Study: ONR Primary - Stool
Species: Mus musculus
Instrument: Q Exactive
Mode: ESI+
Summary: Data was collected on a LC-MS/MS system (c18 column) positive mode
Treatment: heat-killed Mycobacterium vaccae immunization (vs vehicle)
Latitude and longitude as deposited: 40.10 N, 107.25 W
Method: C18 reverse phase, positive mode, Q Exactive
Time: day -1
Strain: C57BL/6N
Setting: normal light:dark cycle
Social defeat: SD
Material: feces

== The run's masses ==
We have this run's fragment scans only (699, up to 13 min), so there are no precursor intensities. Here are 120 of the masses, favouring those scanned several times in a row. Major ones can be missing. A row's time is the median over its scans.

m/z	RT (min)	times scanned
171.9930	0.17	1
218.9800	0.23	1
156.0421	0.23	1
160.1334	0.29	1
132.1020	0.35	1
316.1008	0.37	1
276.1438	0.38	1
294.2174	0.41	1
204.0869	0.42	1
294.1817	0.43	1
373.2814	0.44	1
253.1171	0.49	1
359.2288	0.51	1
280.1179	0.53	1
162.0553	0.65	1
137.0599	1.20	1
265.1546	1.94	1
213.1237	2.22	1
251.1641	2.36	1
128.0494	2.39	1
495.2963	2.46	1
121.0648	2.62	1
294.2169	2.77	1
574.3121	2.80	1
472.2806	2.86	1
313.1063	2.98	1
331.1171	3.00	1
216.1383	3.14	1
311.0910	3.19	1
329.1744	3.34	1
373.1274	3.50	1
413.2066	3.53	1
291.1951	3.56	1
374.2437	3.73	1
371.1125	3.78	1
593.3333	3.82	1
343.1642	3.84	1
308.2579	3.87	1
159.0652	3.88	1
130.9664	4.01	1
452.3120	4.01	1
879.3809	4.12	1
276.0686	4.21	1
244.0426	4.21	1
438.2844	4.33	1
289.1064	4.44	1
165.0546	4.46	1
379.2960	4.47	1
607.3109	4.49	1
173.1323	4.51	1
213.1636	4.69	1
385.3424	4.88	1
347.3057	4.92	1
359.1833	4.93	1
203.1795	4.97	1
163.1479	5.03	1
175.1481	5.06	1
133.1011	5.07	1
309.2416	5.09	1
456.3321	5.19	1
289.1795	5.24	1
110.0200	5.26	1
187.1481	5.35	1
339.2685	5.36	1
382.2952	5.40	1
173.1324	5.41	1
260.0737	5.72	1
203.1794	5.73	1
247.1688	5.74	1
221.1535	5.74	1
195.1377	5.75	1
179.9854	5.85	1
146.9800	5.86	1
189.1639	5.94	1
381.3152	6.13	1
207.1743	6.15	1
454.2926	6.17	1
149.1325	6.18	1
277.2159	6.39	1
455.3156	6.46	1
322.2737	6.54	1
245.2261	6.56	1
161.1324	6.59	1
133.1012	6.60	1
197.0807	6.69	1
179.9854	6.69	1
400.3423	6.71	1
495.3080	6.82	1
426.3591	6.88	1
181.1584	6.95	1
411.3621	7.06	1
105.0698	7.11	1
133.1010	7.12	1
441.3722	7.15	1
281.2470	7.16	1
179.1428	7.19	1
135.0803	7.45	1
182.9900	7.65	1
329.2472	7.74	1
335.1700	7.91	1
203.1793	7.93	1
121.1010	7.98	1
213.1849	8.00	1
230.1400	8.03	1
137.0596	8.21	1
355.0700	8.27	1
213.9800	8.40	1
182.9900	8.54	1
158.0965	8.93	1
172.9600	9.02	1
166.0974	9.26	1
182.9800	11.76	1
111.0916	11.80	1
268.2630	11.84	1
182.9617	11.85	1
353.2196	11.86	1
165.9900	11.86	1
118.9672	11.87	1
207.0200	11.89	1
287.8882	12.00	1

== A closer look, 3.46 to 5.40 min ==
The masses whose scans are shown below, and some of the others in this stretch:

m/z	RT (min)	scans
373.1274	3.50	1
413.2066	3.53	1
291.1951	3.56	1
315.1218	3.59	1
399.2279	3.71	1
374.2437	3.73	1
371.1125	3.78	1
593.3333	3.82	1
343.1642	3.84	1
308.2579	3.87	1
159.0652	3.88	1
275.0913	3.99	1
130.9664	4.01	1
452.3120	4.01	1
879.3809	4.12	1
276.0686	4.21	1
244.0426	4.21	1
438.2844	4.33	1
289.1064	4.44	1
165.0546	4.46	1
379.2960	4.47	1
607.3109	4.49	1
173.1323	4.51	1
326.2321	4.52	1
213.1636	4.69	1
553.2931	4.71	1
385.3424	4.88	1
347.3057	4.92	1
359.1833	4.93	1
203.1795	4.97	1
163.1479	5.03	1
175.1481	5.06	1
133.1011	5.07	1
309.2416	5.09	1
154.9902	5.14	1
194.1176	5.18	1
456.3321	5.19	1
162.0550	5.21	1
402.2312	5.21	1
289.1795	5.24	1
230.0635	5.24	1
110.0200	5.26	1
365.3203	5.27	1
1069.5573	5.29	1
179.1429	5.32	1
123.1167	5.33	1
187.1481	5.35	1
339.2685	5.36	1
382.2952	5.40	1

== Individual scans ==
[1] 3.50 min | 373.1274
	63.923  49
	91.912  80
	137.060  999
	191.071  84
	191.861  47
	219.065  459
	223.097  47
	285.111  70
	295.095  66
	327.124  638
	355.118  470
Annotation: Composition C20H21O7+; not identified further. (p = 1.00).
Peak assignments: 137.060: C8H9O2+; 191.071: C11H11O3+; 219.065: C12H11O4+; 223.097: C12H15O4+; 327.124: C19H19O5+; 355.118: C20H19O6+

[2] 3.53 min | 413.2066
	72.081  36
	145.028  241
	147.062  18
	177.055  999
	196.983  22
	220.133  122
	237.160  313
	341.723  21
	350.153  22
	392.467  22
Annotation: C23H29N2O5+; most likely C23H28N2O5 as [M+H]+. No structure assigned. (p = 0.92).
Structure candidates for C23H28N2O5 [M+H]+, most likely first: 0.16 COc1cc(C=CC(=O)NCCCCNC(=O)CCc2ccc(O)cc2)ccc1O (in silico); 0.04 COc1cc(C=CC(=O)N(CCCCN)C(=O)CCc2ccc(O)cc2)ccc1O (in silico); 0.80 other
Peak assignments: 145.028: C9H5O2+; 177.055: C10H9O3+; 220.133: C13H18NO2+; 237.160: C13H21N2O2+

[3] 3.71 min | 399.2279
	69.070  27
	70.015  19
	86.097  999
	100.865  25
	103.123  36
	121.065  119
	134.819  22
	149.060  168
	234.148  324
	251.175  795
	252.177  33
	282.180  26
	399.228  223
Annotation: C23H31N2O4+; most likely C23H30N2O4 as [M+H]+. No structure assigned. (p = 0.99).
Peak assignments: 86.097: C5H12N+; 121.065: C8H9O+; 149.060: C9H9O2+; 234.148: C14H20NO2+; 251.175: C14H23N2O2+; 399.228: C23H31N2O4+ precursor

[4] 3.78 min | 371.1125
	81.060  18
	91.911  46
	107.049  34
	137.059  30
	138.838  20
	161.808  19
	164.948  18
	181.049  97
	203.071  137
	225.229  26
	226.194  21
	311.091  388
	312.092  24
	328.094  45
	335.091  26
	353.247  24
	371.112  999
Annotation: Composition C20H19O7+; not identified further. (p = 0.99).
Peak assignments: 107.049: C7H7O+; 137.059: C8H9O2+; 181.049: C9H9O4+; 203.071: C12H11O3+; 311.091: C18H15O5+; 328.094: C18H16O6+•; 335.091: C20H15O5+; 371.112: C20H19O7+ precursor

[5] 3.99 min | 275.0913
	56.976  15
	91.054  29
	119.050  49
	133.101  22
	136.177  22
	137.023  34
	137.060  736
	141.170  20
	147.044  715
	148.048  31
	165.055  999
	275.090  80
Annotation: C15H15O5+; most likely C15H14O5 as [M+H]+. No structure assigned. (p = 0.98). Class: Stilbenes.
Structure candidates for C15H14O5 [M+H]+, most likely first: 0.18 1,2-bis(3,4-dihydroxyphenyl)propan-1-one, CC(C(=O)c1ccc(O)c(O)c1)c1ccc(O)c(O)c1; 0.82 other
Peak assignments: 119.050: C8H7O+; 137.060: C8H9O2+; 147.044: C9H7O2+; 165.055: C9H9O3+; 275.090: C15H15O5+ precursor

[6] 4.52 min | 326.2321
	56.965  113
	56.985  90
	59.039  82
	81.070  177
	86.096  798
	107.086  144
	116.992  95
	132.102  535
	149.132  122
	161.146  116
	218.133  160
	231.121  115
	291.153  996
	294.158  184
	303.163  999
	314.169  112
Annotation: Composition C18H32NO4+; not identified further. Much of the strong signal is not assigned to this ion.

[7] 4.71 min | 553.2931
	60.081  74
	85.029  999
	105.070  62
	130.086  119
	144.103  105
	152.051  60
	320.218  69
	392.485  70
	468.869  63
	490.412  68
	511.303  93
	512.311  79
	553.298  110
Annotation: Small ions: 144.103 C7H14NO2+, 130.086 C6H12NO2+, 105.070 C8H9+, 85.029 C4H5O2+, 60.081 C3H10N+.

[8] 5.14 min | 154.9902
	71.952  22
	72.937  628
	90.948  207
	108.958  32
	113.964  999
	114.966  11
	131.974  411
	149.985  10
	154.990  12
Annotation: Reads as inorganic or metal-containing ion. (p = 0.80)

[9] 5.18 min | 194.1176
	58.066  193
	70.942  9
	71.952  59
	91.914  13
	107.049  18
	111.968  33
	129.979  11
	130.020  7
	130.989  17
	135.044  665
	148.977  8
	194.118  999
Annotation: Tentatively (4-carboxyphenyl)methyl-trimethylazanium, C[N+](C)(C)Cc1ccc(C(=O)O)cc1 (C11H16NO2, [M]+). (p = 0.58).
Structure candidates for C11H16NO2 [M]+, most likely first: 0.58 (4-carboxyphenyl)methyl-trimethylazanium, C[N+](C)(C)Cc1ccc(C(=O)O)cc1; 0.06 (3-carboxyphenyl)methyl-trimethylazanium, C[N+](C)(C)Cc1cccc(C(=O)O)c1; 0.36 other
Peak assignments: 58.066: C3H8N+; 135.044: C8H7O2+; 194.118: C11H16NO2+ precursor

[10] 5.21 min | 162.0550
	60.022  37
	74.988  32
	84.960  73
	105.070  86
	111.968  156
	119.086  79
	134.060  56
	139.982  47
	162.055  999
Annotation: C9H8NO2+; most likely C9H7NO2 as [M+H]+. No structure assigned.

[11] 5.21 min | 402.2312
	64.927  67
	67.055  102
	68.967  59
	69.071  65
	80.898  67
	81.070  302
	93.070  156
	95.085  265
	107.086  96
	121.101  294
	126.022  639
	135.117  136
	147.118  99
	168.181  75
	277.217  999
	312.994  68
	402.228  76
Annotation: Tentatively the lipid FA 18:3;O amide of taurine (C20H35NO5S, [M+H]+). (p = 0.58).
Peak assignments: 67.055: C5H7+; 69.071: C5H9+; 81.070: C6H9+; 93.070: C7H9+; 95.085: C7H11+; 107.086: C8H11+; 121.101: C9H13+; 126.022: C2H8NO3S+; 135.117: C10H15+; 147.118: C11H15+; 277.217: C18H29O2+; 402.228: C20H36NO5S+ precursor

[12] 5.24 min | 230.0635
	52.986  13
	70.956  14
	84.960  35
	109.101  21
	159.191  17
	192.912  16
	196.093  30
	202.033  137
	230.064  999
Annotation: Composition C13H12NOS+; not identified further. This scan alone may not settle the call. (p = 0.96).
Structure candidates for C13H11NOS [M+H]+, most likely first: 0.12 CCN1C(=O)c2cccc3c(S)ccc1c23 (in silico); 0.88 other
Peak assignments: 202.033: C11H8NOS+; 230.064: C13H12NOS+ precursor

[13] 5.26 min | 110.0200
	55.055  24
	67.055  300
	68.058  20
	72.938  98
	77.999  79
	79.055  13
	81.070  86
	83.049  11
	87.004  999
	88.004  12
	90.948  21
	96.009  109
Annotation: No confident match or formula.

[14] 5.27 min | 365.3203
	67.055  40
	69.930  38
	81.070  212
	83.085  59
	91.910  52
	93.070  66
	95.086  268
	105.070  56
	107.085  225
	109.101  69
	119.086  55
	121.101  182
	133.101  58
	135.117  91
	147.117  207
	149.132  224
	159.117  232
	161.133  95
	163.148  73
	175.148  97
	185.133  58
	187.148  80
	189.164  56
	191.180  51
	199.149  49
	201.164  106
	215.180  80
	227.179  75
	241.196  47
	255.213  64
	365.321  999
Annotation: Best ion formula, uncertain: C27H41+. (p = 0.78).
Peak assignments: 67.055: C5H7+; 81.070: C6H9+; 83.085: C6H11+; 93.070: C7H9+; 95.086: C7H11+; 105.070: C8H9+; 107.085: C8H11+; 109.101: C8H13+; 119.086: C9H11+; 121.101: C9H13+; 133.101: C10H13+; 135.117: C10H15+; 147.117: C11H15+; 149.132: C11H17+; 159.117: C12H15+; 161.133: C12H17+; 163.148: C12H19+; 175.148: C13H19+; 185.133: C14H17+; 187.148: C14H19+; 189.164: C14H21+; 191.180: C14H23+; 199.149: C15H19+; 201.164: C15H21+; 215.180: C16H23+; 227.179: C17H23+; 241.196: C18H25+; 365.321: C27H41+ precursor

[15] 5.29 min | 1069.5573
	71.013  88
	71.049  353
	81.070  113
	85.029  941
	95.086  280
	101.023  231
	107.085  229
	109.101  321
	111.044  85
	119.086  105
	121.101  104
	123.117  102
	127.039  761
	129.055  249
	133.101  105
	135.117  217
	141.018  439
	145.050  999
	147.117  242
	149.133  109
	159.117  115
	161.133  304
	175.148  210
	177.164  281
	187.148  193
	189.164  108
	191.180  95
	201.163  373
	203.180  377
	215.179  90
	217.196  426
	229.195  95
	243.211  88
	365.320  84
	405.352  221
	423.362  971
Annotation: [M+H]+ of C54H84O21; probably Soyasaponin bg, CC1=C(O)C(=O)CC(OC2CC(C)(C)CC3C4=CCC5C6(C)CCC(OC7OC(C(=O)O)C(O)C(O)C7OC7OC(CO)C(O)C(O)C7OC7OC(C)C(O)C(O)C7O)C(C)(CO)C6CCC5(C)C4(C)CCC23C)O1 or a near isomer. (p = 0.89).
Structure candidates, most likely first: 0.21 Soyasaponin bg, CC1=C(O)C(=O)CC(OC2CC(C)(C)CC3C4=CCC5C6(C)CCC(OC7OC(C(=O)O)C(O)C(O)C7OC7OC(CO)C(O)C(O)C7OC7OC(C)C(O)C(O)C7O)C(C)(CO)C6CCC5(C)C4(C)CCC23C)O1 as [M+H]+; 0.03 Primulic acid, CC1OC(OC2C(OC3CCC4(C)C(CCC5(C)C4CC=C4C6CC(C)(C)CCC6(CO)C(O)CC45C)C3(C)C)OC(C(=O)O)C(OC3OC(COC4OC(CO)C(O)C(O)C4O)C(O)C(O)C3O)C2O)C(O)C(O)C1O as [M+H-2H2O]+; 0.76 other
Peak assignments: 71.013: C3H3O2+; 71.049: C4H7O+; 81.070: C6H9+; 85.029: C4H5O2+; 95.086: C7H11+; 101.023: C4H5O3+; 107.085: C8H11+; 109.101: C8H13+; 111.044: C6H7O2+; 119.086: C9H11+; 121.101: C9H13+; 123.117: C9H15+; 127.039: C6H7O3+; 129.055: C6H9O3+; 133.101: C10H13+; 135.117: C10H15+; 141.018: C6H5O4+; 145.050: C6H9O4+; 147.117: C11H15+; 149.133: C11H17+; 159.117: C12H15+; 161.133: C12H17+; 175.148: C13H19+; 177.164: C13H21+; 187.148: C14H19+; 189.164: C14H21+; 191.180: C14H23+; 201.163: C15H21+; 203.180: C15H23+; 215.179: C16H23+; 217.196: C16H25+; 229.195: C17H25+; 243.211: C18H27+; 365.320: C27H41+; 405.352: C30H45+; 423.362: C30H47O+

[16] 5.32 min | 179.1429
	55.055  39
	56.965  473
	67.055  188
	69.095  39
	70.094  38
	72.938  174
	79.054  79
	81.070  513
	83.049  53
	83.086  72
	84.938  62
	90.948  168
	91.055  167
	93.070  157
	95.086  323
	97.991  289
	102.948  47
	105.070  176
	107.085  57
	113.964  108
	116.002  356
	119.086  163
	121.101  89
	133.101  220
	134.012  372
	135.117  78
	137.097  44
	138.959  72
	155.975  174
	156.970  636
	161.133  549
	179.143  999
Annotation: Composition C12H19O+; not identified further.

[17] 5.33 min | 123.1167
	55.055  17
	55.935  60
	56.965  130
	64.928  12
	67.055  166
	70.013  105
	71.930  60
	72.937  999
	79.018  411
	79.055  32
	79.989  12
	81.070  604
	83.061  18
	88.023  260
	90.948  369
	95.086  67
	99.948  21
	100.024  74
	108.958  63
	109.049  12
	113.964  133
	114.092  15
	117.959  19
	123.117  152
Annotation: Composition C9H15+; not identified further. Much of the strong signal is not assigned to this ion.

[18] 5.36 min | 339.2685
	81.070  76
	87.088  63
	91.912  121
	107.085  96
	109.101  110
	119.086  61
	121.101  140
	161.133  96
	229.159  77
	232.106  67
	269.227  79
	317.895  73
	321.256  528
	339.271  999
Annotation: Small ions: 161.133 C12H17+, 121.101 C9H13+, 119.086 C9H11+, 109.101 C8H13+, 107.085 C8H11+, 81.070 C6H9+.

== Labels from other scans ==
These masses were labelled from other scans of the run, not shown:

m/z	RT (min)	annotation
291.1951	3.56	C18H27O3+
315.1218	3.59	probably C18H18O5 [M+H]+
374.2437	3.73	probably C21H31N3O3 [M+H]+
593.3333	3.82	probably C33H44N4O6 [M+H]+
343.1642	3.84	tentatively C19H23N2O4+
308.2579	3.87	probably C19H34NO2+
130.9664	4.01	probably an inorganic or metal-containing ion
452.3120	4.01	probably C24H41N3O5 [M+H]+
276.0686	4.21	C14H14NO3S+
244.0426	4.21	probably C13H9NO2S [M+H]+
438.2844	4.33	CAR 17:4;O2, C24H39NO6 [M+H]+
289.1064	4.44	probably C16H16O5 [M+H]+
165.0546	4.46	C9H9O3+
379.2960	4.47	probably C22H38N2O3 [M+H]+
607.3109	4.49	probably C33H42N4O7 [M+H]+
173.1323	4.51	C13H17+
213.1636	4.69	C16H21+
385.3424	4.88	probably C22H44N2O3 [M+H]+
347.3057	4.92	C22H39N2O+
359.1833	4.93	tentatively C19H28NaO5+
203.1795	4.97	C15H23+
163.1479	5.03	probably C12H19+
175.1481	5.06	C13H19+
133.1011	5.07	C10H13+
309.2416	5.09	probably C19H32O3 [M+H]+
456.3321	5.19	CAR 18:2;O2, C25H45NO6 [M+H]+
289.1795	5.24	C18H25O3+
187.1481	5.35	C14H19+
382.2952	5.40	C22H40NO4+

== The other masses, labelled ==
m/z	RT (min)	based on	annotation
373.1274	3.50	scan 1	C20H21O7+
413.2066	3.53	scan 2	probably C23H28N2O5 [M+H]+
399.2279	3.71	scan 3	probably C23H30N2O4 [M+H]+
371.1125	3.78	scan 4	C20H19O7+
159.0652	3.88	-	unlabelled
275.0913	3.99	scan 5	probably C15H14O5 [M+H]+
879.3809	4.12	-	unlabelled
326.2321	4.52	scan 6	probably C18H32NO4+ (the spectrum may be mixed)
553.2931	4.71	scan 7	unlabelled
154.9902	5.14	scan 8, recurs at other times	probably an inorganic or metal-containing ion (perhaps background, or a peak's tail)
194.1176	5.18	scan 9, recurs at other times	tentatively (4-carboxyphenyl)methyl-trimethylazanium, C11H16NO2 [M]+, usually a lab contaminant (perhaps background, or a peak's tail)
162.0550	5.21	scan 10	probably C9H7NO2 [M+H]+
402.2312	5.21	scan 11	tentatively FA 18:3;O amide of taurine, C20H35NO5S [M+H]+
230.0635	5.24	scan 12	probably C13H12NOS+
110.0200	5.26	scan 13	unlabelled
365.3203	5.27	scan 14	tentatively C27H41+
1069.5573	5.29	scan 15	likely Soyasaponin bg or an isomer, C54H84O21 [M+H]+
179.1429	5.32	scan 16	probably C12H19O+
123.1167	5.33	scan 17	probably C9H15+ (the spectrum may be mixed)
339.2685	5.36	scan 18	unlabelled